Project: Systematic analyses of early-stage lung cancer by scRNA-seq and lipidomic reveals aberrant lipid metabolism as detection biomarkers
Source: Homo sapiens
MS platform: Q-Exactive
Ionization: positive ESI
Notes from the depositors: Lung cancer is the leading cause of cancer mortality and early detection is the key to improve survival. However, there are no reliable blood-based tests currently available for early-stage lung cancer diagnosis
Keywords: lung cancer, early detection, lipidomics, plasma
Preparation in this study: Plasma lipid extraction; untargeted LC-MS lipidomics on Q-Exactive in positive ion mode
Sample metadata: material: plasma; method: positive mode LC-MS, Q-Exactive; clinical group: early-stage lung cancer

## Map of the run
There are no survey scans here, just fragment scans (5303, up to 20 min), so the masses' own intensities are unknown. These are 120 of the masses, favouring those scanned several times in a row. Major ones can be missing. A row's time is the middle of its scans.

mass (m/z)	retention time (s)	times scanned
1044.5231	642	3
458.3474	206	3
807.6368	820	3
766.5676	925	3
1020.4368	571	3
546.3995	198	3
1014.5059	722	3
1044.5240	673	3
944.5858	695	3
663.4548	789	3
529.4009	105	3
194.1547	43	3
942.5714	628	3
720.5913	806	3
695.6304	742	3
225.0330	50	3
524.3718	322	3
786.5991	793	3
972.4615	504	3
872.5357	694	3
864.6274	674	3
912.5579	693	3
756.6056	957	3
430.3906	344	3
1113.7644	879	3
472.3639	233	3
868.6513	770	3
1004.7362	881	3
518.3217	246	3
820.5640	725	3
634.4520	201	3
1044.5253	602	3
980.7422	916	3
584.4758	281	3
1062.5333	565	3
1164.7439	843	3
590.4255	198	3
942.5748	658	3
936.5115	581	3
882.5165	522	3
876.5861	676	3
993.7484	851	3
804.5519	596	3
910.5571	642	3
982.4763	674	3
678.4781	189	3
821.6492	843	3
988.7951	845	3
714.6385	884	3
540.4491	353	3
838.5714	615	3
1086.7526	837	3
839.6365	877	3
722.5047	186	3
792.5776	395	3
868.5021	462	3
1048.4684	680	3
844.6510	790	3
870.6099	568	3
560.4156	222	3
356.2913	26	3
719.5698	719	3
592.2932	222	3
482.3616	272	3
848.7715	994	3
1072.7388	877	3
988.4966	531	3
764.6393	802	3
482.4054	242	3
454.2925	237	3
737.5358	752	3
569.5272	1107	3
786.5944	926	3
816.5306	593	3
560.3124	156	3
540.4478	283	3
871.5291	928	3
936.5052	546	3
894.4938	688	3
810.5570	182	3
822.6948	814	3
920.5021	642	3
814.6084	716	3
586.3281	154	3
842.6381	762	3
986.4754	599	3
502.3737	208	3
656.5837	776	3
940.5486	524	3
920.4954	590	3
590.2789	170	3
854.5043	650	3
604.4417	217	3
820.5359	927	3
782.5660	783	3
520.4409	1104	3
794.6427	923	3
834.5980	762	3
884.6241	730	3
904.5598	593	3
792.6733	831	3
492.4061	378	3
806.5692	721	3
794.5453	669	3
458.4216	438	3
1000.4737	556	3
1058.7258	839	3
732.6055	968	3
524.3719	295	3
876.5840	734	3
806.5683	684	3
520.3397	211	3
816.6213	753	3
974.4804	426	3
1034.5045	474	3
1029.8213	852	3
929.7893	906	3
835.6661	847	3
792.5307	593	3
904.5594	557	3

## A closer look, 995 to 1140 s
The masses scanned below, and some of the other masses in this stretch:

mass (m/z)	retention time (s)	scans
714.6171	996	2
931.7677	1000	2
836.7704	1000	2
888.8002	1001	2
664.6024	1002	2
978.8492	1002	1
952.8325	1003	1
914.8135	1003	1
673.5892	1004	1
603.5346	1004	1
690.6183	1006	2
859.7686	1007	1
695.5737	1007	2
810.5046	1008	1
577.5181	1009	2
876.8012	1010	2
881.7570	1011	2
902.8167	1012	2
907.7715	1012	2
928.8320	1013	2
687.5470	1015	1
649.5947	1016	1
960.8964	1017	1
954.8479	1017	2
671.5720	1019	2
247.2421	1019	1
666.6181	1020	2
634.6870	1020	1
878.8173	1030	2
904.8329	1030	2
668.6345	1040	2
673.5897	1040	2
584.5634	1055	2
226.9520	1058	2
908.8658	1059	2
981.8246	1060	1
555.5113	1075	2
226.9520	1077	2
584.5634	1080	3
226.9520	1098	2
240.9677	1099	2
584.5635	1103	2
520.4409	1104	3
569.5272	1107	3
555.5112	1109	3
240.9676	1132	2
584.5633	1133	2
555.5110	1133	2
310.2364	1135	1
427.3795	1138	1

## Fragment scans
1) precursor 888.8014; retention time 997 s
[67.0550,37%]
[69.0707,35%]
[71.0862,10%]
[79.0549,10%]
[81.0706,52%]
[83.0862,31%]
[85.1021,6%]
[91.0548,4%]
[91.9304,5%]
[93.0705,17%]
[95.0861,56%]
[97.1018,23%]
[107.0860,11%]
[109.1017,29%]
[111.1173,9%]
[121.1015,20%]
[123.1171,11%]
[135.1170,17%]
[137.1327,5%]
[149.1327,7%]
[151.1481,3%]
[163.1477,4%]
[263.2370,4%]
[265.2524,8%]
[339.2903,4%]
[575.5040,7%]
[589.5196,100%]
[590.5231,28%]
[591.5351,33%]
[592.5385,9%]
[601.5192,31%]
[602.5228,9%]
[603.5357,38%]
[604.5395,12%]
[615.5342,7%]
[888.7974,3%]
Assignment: Level 3: TG 53:3 | C56H102O6 | [M+NH4]+. Sum composition; the individual chains are not resolved.
Annotated peaks: 888.7974: precursor; 615.5342: C40H71O4+; 603.5357: C39H71O4+; 601.5192: C39H69O4+; 591.5351: C38H71O4+; 589.5196: C38H69O4+; 575.5040: C37H67O4+; 265.2524: C18H33O+; 263.2370: C18H31O+; 163.1477: C12H19+; 149.1327: C11H17+; 137.1327: C10H17+; 135.1170: C10H15+; 123.1171: C9H15+; 121.1015: C9H13+; 111.1173: C8H15+; 109.1017: C8H13+; 107.0860: C8H11+; 97.1018: C7H13+; 95.0861: C7H11+; 93.0705: C7H9+; 91.0548: C7H7+; 85.1021: C6H13+; 83.0862: C6H11+; 81.0706: C6H9+; 79.0549: C6H7+; 71.0862: C5H11+; 69.0707: C5H9+; 67.0550: C5H7+

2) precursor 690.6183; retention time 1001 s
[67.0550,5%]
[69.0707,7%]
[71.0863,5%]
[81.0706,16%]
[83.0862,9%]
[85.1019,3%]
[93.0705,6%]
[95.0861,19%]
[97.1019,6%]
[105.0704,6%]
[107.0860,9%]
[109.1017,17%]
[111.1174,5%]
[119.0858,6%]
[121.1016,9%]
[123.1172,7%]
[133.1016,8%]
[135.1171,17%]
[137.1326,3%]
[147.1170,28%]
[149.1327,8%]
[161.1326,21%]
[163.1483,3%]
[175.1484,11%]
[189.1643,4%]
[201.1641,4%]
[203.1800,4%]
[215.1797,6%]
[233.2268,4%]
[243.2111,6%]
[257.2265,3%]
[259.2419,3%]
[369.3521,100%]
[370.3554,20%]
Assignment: Level 3: CE 20:4 | C47H76O2 | [M+NH4]+.
Annotated peaks: 369.3521: C27H45+; 243.2111: C18H27+; 215.1797: C16H23+; 203.1800: C15H23+; 189.1643: C14H21+; 175.1484: C13H19+; 161.1326: C12H17+; 149.1327: C11H17+; 147.1170: C11H15+; 135.1171: C10H15+; 133.1016: C10H13+; 123.1172: C9H15+; 121.1016: C9H13+; 119.0858: C9H11+; 111.1174: C8H15+; 109.1017: C8H13+; 107.0860: C8H11+; 105.0704: C8H9+; 97.1019: C7H13+; 95.0861: C7H11+; 93.0705: C7H9+; 83.0862: C6H11+; 81.0706: C6H9+; 71.0863: C5H11+; 69.0707: C5H9+; 67.0550: C5H7+

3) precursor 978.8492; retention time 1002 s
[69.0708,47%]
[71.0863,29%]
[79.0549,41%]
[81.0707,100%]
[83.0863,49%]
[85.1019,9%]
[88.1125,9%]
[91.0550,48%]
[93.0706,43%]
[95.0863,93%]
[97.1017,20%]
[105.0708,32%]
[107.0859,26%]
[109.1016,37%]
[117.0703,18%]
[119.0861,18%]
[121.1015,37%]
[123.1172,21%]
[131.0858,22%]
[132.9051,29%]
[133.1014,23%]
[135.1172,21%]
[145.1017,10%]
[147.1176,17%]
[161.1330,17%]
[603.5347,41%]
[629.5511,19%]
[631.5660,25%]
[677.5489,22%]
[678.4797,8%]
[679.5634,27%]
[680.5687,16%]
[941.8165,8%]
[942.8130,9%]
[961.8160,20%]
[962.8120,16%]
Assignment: The ion is C63H112NO6+. (p = 1.00). Class: Glycerolipids.
Annotated peaks: 680.5687: C44H74NO4+; 677.5489: C45H73O4+; 631.5660: C41H75O4+; 629.5511: C41H73O4+; 603.5347: C39H71O4+; 161.1330: C12H17+; 147.1176: C11H15+; 145.1017: C11H13+; 135.1172: C10H15+; 133.1014: C10H13+; 131.0858: C10H11+; 123.1172: C9H15+; 121.1015: C9H13+; 119.0861: C9H11+; 117.0703: C9H9+; 109.1016: C8H13+; 107.0859: C8H11+; 105.0708: C8H9+; 97.1017: C7H13+; 95.0863: C7H11+; 93.0706: C7H9+; 91.0550: C7H7+; 85.1019: C6H13+; 83.0863: C6H11+; 81.0707: C6H9+; 79.0549: C6H7+; 71.0863: C5H11+; 69.0708: C5H9+

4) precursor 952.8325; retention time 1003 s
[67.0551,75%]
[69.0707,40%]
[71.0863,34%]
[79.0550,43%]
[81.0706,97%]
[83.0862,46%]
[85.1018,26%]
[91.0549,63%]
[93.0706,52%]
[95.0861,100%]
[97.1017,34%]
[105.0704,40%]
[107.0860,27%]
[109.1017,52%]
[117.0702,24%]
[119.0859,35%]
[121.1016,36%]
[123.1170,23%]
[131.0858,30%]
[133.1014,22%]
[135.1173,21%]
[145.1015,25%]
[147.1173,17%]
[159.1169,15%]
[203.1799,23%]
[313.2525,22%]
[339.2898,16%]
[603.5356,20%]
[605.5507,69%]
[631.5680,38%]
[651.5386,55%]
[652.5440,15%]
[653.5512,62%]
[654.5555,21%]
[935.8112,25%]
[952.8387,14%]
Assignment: [M+NH4]+ of TG 58:6, C61H106O6 (rule-based lipid annotation).
Annotated peaks: 952.8387: precursor; 935.8112: C61H107O6+ (NH3 lost); 653.5512: C43H73O4+; 651.5386: C43H71O4+; 631.5680: C41H75O4+; 605.5507: C39H73O4+; 603.5356: C39H71O4+; 339.2898: C21H39O3+; 313.2525: C22H33O+; 203.1799: C15H23+; 159.1169: C12H15+; 147.1173: C11H15+; 145.1015: C11H13+; 135.1173: C10H15+; 133.1014: C10H13+; 131.0858: C10H11+; 123.1170: C9H15+; 121.1016: C9H13+; 119.0859: C9H11+; 117.0702: C9H9+; 109.1017: C8H13+; 107.0860: C8H11+; 105.0704: C8H9+; 97.1017: C7H13+; 95.0861: C7H11+; 93.0706: C7H9+; 91.0549: C7H7+; 85.1018: C6H13+; 83.0862: C6H11+; 81.0706: C6H9+; 79.0550: C6H7+; 71.0863: C5H11+; 69.0707: C5H9+; 67.0551: C5H7+

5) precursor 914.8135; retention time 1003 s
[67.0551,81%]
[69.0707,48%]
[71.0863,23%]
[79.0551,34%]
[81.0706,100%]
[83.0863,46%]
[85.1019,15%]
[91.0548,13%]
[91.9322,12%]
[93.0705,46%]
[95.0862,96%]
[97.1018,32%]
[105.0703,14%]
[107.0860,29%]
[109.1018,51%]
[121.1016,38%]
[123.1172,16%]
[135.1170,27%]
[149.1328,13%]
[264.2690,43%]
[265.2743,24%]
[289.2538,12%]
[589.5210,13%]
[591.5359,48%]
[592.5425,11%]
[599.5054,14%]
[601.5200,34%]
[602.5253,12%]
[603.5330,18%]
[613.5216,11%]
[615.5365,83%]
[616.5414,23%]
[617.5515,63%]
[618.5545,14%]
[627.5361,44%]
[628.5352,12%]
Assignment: The ion is C58H108NO6+. (p = 0.94). Class: Glycerolipids.
Annotated peaks: 628.5352: C40H70NO4+; 627.5361: C41H71O4+; 617.5515: C40H73O4+; 615.5365: C40H71O4+; 613.5216: C40H69O4+; 601.5200: C39H69O4+; 599.5054: C39H67O4+; 591.5359: C38H71O4+; 589.5210: C38H69O4+; 289.2538: C20H33O+; 264.2690: C18H34N+; 149.1328: C11H17+; 135.1170: C10H15+; 123.1172: C9H15+; 121.1016: C9H13+; 109.1018: C8H13+; 107.0860: C8H11+; 105.0703: C8H9+; 97.1018: C7H13+; 95.0862: C7H11+; 93.0705: C7H9+; 91.0548: C7H7+; 85.1019: C6H13+; 83.0863: C6H11+; 81.0706: C6H9+; 79.0551: C6H7+; 71.0863: C5H11+; 69.0707: C5H9+; 67.0551: C5H7+

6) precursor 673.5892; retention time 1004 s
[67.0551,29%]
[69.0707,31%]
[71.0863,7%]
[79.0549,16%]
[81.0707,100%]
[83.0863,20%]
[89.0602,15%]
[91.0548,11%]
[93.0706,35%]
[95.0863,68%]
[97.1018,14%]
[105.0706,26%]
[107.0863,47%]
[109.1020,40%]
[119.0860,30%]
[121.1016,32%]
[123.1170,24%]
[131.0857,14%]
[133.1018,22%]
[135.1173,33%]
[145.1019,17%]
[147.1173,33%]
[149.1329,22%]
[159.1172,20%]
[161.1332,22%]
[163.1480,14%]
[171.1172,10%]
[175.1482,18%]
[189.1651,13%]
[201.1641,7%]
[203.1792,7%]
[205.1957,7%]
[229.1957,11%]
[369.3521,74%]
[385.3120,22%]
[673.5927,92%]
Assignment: Elutes with scan 2, and together they fit one molecule, C47H76O2, as [M+NH4]+ there and [M+H]+ here. Probably CE 20:4, C47H76O2, as [M+H]+. (p = 0.84).
Annotated peaks: 673.5927: precursor; 385.3120: C26H41O2+; 369.3521: C27H45+; 229.1957: C17H25+; 205.1957: C15H25+; 203.1792: C15H23+; 201.1641: C15H21+; 189.1651: C14H21+; 175.1482: C13H19+; 171.1172: C13H15+; 163.1480: C12H19+; 161.1332: C12H17+; 159.1172: C12H15+; 149.1329: C11H17+; 147.1173: C11H15+; 145.1019: C11H13+; 135.1173: C10H15+; 133.1018: C10H13+; 131.0857: C10H11+; 123.1170: C9H15+; 121.1016: C9H13+; 119.0860: C9H11+; 109.1020: C8H13+; 107.0863: C8H11+; 105.0706: C8H9+; 97.1018: C7H13+; 95.0863: C7H11+; 93.0706: C7H9+; 91.0548: C7H7+; 83.0863: C6H11+; 81.0707: C6H9+; 79.0549: C6H7+; 71.0863: C5H11+; 69.0707: C5H9+; 67.0551: C5H7+

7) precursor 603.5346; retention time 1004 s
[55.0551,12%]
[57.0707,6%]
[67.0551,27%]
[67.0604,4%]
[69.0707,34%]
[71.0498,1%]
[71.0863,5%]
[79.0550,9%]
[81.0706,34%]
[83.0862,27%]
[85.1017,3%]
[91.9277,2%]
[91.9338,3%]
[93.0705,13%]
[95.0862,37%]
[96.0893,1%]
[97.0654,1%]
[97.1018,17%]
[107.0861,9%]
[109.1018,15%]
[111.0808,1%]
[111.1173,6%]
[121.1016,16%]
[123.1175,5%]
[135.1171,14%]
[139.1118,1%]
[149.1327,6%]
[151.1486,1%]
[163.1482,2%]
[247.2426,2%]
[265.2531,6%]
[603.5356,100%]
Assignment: Ion C39H71O4+, likely [M+H-H2O]+ of C39H72O5; structure open. (p = 0.95). Class: Glycerolipids.
Annotated peaks: 603.5356: precursor; 265.2531: C18H33O+; 247.2426: C18H31+; 163.1482: C12H19+; 149.1327: C11H17+; 135.1171: C10H15+; 123.1175: C9H15+; 121.1016: C9H13+; 111.1173: C8H15+; 109.1018: C8H13+; 107.0861: C8H11+; 97.1018: C7H13+; 95.0862: C7H11+; 93.0705: C7H9+; 85.1017: C6H13+; 83.0862: C6H11+; 81.0706: C6H9+; 79.0550: C6H7+; 71.0863: C5H11+; 69.0707: C5H9+; 67.0551: C5H7+; 57.0707: C4H9+; 55.0551: C4H7+

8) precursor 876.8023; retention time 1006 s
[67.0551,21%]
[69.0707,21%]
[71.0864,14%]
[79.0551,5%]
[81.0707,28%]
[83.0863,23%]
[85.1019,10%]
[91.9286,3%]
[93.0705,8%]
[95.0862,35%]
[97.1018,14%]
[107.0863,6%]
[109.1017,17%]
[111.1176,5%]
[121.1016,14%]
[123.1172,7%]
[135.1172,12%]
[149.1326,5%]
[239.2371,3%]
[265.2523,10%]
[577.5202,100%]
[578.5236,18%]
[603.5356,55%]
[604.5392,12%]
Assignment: [M+NH4]+ of TG 52:2, C55H102O6 (rule-based lipid annotation).
Annotated peaks: 603.5356: C39H71O4+; 577.5202: C37H69O4+; 265.2523: C18H33O+; 149.1326: C11H17+; 135.1172: C10H15+; 123.1172: C9H15+; 121.1016: C9H13+; 111.1176: C8H15+; 109.1017: C8H13+; 107.0863: C8H11+; 97.1018: C7H13+; 95.0862: C7H11+; 93.0705: C7H9+; 85.1019: C6H13+; 83.0863: C6H11+; 81.0707: C6H9+; 79.0551: C6H7+; 71.0864: C5H11+; 69.0707: C5H9+; 67.0551: C5H7+

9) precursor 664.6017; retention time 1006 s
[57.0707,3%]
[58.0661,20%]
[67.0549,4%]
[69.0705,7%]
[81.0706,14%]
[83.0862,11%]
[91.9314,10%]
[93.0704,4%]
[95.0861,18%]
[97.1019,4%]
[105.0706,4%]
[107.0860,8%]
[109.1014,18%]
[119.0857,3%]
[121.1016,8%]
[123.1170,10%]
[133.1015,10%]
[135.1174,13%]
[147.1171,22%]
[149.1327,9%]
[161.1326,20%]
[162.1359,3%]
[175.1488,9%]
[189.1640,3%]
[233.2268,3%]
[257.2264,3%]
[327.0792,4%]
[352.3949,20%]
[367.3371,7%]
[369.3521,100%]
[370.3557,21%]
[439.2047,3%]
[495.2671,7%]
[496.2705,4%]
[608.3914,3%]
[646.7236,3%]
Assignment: The ion is C45H78NO2+. (p = 1.00). Class: Steroids and steroid derivatives.
Annotated peaks: 369.3521: C27H45+; 367.3371: C27H43+; 352.3949: C24H50N+; 175.1488: C13H19+; 161.1326: C12H17+; 149.1327: C11H17+; 147.1171: C11H15+; 135.1174: C10H15+; 133.1015: C10H13+; 123.1170: C9H15+; 121.1016: C9H13+; 109.1014: C8H13+; 107.0860: C8H11+; 105.0706: C8H9+; 95.0861: C7H11+; 83.0862: C6H11+; 81.0706: C6H9+; 69.0705: C5H9+

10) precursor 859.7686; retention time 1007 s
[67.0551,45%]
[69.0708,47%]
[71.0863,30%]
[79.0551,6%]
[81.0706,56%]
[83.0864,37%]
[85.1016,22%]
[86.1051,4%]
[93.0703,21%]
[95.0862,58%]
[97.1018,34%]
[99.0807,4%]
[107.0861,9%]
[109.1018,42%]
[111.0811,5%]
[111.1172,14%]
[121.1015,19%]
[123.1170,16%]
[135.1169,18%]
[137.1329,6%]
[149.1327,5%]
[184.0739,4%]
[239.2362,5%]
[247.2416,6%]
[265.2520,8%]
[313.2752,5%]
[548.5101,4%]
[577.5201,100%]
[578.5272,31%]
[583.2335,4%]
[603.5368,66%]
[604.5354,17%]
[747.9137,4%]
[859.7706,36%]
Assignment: Appears at about the same time as scan 8, and together they fit one molecule, C55H102O6, as [M+NH4]+ there and [M+H]+ here. So this ion is probably C55H103O6+.
Annotated peaks: 859.7706: precursor; 603.5368: C39H71O4+; 577.5201: C37H69O4+; 313.2752: C19H37O3+; 265.2520: C18H33O+; 247.2416: C18H31+; 149.1327: C11H17+; 137.1329: C10H17+; 135.1169: C10H15+; 123.1170: C9H15+; 121.1015: C9H13+; 111.1172: C8H15+; 111.0811: C7H11O+; 109.1018: C8H13+; 107.0861: C8H11+; 97.1018: C7H13+; 95.0862: C7H11+; 93.0703: C7H9+; 85.1016: C6H13+; 83.0864: C6H11+; 81.0706: C6H9+; 79.0551: C6H7+; 71.0863: C5H11+; 69.0708: C5H9+; 67.0551: C5H7+

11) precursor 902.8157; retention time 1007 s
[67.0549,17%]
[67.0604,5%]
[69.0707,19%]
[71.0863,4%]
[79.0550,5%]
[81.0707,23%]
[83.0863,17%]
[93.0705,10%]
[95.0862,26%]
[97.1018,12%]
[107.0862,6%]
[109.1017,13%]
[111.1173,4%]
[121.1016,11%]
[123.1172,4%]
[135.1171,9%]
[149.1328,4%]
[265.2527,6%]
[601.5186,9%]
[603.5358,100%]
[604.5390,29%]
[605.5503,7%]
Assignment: [M+NH4]+ of TG 54:3, C57H104O6 (rule-based lipid annotation). Sum composition; the individual chains are not resolved.
Annotated peaks: 605.5503: C39H73O4+; 603.5358: C39H71O4+; 601.5186: C39H69O4+; 265.2527: C18H33O+; 135.1171: C10H15+; 123.1172: C9H15+; 121.1016: C9H13+; 109.1017: C8H13+; 107.0862: C8H11+; 97.1018: C7H13+; 95.0862: C7H11+; 93.0705: C7H9+; 83.0863: C6H11+; 81.0707: C6H9+; 79.0550: C6H7+; 69.0707: C5H9+; 67.0549: C5H7+

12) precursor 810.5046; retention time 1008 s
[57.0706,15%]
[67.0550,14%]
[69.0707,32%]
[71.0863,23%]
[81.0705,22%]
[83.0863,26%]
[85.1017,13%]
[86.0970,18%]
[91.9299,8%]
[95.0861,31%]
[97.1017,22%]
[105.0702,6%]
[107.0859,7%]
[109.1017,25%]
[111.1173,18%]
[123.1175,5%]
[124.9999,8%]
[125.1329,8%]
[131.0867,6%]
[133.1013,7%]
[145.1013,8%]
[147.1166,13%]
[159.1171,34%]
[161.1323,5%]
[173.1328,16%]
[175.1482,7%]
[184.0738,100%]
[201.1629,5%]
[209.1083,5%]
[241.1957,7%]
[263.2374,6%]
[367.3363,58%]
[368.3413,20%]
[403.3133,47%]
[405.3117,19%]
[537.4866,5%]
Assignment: The ion is best explained as C47H73NO8P+.
Annotated peaks: 537.4866: C34H65O4+; 367.3363: C27H43+; 263.2374: C18H31O+; 241.1957: C18H25+; 175.1482: C13H19+; 173.1328: C13H17+; 161.1323: C12H17+; 159.1171: C12H15+; 147.1166: C11H15+; 145.1013: C11H13+; 133.1013: C10H13+; 131.0867: C10H11+; 125.1329: C9H17+; 124.9999: C2H6O4P+; 123.1175: C9H15+; 111.1173: C8H15+; 109.1017: C8H13+; 107.0859: C8H11+; 105.0702: C8H9+; 97.1017: C7H13+; 95.0861: C7H11+; 86.0970: C5H12N+; 85.1017: C6H13+; 83.0863: C6H11+; 81.0705: C6H9+; 71.0863: C5H11+; 69.0707: C5H9+; 67.0550: C5H7+; 57.0706: C4H9+

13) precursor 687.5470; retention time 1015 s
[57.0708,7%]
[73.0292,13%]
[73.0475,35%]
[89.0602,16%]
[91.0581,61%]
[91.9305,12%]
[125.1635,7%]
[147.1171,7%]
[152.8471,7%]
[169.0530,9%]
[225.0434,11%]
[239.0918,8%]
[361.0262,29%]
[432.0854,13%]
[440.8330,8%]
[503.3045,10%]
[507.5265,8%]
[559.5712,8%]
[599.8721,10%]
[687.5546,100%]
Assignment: The ion is C45H76KO2+. Another ion of the same compound would help confirm this.

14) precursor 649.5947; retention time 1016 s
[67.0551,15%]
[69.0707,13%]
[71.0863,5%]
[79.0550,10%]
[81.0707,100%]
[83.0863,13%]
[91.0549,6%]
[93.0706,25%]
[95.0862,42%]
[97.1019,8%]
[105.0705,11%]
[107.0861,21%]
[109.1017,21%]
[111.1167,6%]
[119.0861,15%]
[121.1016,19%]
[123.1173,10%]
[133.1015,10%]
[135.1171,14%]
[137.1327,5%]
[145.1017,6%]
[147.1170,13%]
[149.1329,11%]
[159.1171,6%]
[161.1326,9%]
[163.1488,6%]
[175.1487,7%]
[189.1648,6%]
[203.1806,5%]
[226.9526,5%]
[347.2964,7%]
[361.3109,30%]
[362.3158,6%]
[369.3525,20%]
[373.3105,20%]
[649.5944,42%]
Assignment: Tentatively the lipid CE 18:2 (C45H76O2, [M+H]+). (p = 0.54).
Annotated peaks: 649.5944: precursor; 373.3105: C25H41O2+; 369.3525: C27H45+; 361.3109: C24H41O2+; 347.2964: C23H39O2+; 203.1806: C15H23+; 189.1648: C14H21+; 175.1487: C13H19+; 163.1488: C12H19+; 161.1326: C12H17+; 159.1171: C12H15+; 149.1329: C11H17+; 147.1170: C11H15+; 145.1017: C11H13+; 137.1327: C10H17+; 135.1171: C10H15+; 133.1015: C10H13+; 123.1173: C9H15+; 121.1016: C9H13+; 119.0861: C9H11+; 111.1167: C8H15+; 109.1017: C8H13+; 107.0861: C8H11+; 105.0705: C8H9+; 97.1019: C7H13+; 95.0862: C7H11+; 93.0706: C7H9+; 91.0549: C7H7+; 83.0863: C6H11+; 81.0707: C6H9+; 79.0550: C6H7+; 71.0863: C5H11+; 69.0707: C5H9+; 67.0551: C5H7+

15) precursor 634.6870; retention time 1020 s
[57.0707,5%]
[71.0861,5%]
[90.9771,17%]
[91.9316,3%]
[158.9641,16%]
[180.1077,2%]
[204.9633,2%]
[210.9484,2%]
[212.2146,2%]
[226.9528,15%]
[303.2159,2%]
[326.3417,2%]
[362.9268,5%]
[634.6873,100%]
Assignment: By mass alone: 71.0861 C5H11+, 57.0707 C4H9+.

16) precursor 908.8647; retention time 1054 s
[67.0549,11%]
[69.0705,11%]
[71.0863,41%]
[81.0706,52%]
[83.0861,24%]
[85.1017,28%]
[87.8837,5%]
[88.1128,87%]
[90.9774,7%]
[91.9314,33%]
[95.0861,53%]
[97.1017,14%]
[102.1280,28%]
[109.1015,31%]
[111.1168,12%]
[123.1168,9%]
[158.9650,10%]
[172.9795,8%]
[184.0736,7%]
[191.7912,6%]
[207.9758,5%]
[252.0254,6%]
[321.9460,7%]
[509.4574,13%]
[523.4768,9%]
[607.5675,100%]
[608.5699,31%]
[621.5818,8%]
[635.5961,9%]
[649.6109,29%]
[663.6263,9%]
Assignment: The ion is C57H114NO6+. (p = 1.00). Class: Glycerolipids.
Annotated peaks: 635.5961: C41H79O4+; 621.5818: C40H77O4+; 607.5675: C39H75O4+; 523.4768: C33H63O4+; 509.4574: C32H61O4+; 123.1168: C9H15+; 111.1168: C8H15+; 109.1015: C8H13+; 97.1017: C7H13+; 95.0861: C7H11+; 85.1017: C6H13+; 83.0861: C6H11+; 81.0706: C6H9+; 71.0863: C5H11+; 69.0705: C5H9+; 67.0549: C5H7+

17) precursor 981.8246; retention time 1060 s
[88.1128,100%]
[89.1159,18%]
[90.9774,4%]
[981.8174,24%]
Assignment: Tentative composition C61H114KO6+. Another ion of the same compound would help confirm this. Some main peaks are unassigned, so the spectrum may be mixed.

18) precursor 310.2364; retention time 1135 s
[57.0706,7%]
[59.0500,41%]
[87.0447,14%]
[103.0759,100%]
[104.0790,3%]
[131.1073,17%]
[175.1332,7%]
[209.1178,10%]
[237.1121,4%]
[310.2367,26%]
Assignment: Candidate ion formulas, none certain: C18H32NO3+ 0.69. The first would be C18H31NO3 as [M+H]+. If C18H32NO3+: assigned product ions: 209.1178 C12H17O3+, 175.1332 C9H19O3+, 131.1073 C7H15O2+, 103.0759 C5H11O2+, 87.0447 C4H7O2+, 59.0500 C3H7O+, 57.0706 C4H9+.

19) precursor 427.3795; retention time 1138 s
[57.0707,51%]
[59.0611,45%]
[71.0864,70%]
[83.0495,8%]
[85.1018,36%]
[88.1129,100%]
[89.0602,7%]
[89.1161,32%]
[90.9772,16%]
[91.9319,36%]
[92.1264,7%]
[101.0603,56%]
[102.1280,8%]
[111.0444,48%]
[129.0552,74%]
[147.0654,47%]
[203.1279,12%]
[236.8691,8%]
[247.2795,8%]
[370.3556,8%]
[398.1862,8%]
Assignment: By mass alone: 102.1280 C6H16N+, 89.0602 C4H9O2+, 88.1129 C5H14N+, 85.1018 C6H13+, 71.0864 C5H11+, 59.0611 C2H7N2+, 57.0707 C4H9+.

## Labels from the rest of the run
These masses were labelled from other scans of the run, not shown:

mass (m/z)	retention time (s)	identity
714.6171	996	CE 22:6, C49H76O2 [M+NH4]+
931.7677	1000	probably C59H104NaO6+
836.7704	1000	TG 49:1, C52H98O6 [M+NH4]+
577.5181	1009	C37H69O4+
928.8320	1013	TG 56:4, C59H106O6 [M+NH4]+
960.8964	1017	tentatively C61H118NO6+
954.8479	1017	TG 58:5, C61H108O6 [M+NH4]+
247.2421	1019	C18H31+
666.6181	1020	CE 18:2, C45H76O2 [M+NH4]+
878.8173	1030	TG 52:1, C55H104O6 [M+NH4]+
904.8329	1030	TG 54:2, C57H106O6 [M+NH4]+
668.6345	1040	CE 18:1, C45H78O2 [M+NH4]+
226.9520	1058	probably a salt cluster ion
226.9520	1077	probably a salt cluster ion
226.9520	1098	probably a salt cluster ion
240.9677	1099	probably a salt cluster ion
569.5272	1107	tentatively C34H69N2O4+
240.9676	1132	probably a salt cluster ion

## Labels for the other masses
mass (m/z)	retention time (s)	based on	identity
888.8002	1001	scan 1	TG 53:3, C56H102O6 [M+NH4]+
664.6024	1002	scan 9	C45H78NO2+
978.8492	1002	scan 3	C63H112NO6+
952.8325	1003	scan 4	TG 58:6, C61H106O6 [M+NH4]+
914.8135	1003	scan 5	C58H108NO6+
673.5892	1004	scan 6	likely CE 20:4, C47H76O2 [M+H]+
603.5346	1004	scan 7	probably C39H72O5 [M+H-H2O]+
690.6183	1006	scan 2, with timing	probably [M+NH4]+ of the molecule that gives 673.5892 (likely CE 20:4)
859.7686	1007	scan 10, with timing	probably [M+H]+ of the molecule that gives 876.8012 (TG 52:2)
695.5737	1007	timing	probably [M+Na]+ of the molecule that gives 673.5892 (likely CE 20:4)
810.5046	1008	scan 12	C47H73NO8P+
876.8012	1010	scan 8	TG 52:2, C55H102O6 [M+NH4]+
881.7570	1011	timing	probably [M+Na]+ of the molecule that gives 876.8012 (TG 52:2)
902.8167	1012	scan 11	TG 54:3, C57H104O6 [M+NH4]+
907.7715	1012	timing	probably [M+Na]+ of the molecule that gives 902.8167 (TG 54:3)
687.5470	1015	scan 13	probably C45H76KO2+
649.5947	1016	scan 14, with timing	probably [M+H]+ of the molecule that gives 666.6181 (CE 18:2)
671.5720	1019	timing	probably [M+Na]+ of the molecule that gives 666.6181 (CE 18:2)
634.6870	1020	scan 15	unlabelled
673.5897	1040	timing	probably [M+Na]+ of the molecule that gives 668.6345 (CE 18:1)
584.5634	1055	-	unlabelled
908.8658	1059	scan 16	C57H114NO6+
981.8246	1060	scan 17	tentatively C61H114KO6+ (the spectrum may be mixed)
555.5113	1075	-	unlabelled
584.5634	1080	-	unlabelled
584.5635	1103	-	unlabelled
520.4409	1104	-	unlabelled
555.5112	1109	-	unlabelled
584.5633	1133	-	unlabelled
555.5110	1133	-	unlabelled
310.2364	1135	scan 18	unlabelled
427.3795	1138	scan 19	unlabelled

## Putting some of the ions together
- At 1004 s, 3 masses probably come from one molecule, likely CE 20:4 (C47H76O2): 673.5892 [M+H]+, 695.5737 [M+Na]+ and 690.6183 [M+NH4]+.
- At 1010 s, 3 masses probably come from one molecule, TG 52:2 (C55H102O6): 876.8012 [M+NH4]+, 859.7686 [M+H]+ and 881.7570 [M+Na]+.
- At 1012 s, 2 masses probably come from one molecule, TG 54:3 (C57H104O6): 902.8167 [M+NH4]+ and 907.7715 [M+Na]+.
- At 1020 s, 3 masses probably come from one molecule, CE 18:2 (C45H76O2): 666.6181 [M+NH4]+, 649.5947 [M+H]+ and 671.5720 [M+Na]+.
- At 1040 s, 2 masses probably come from one molecule, CE 18:1 (C45H78O2): 668.6345 [M+NH4]+ and 673.5897 [M+Na]+.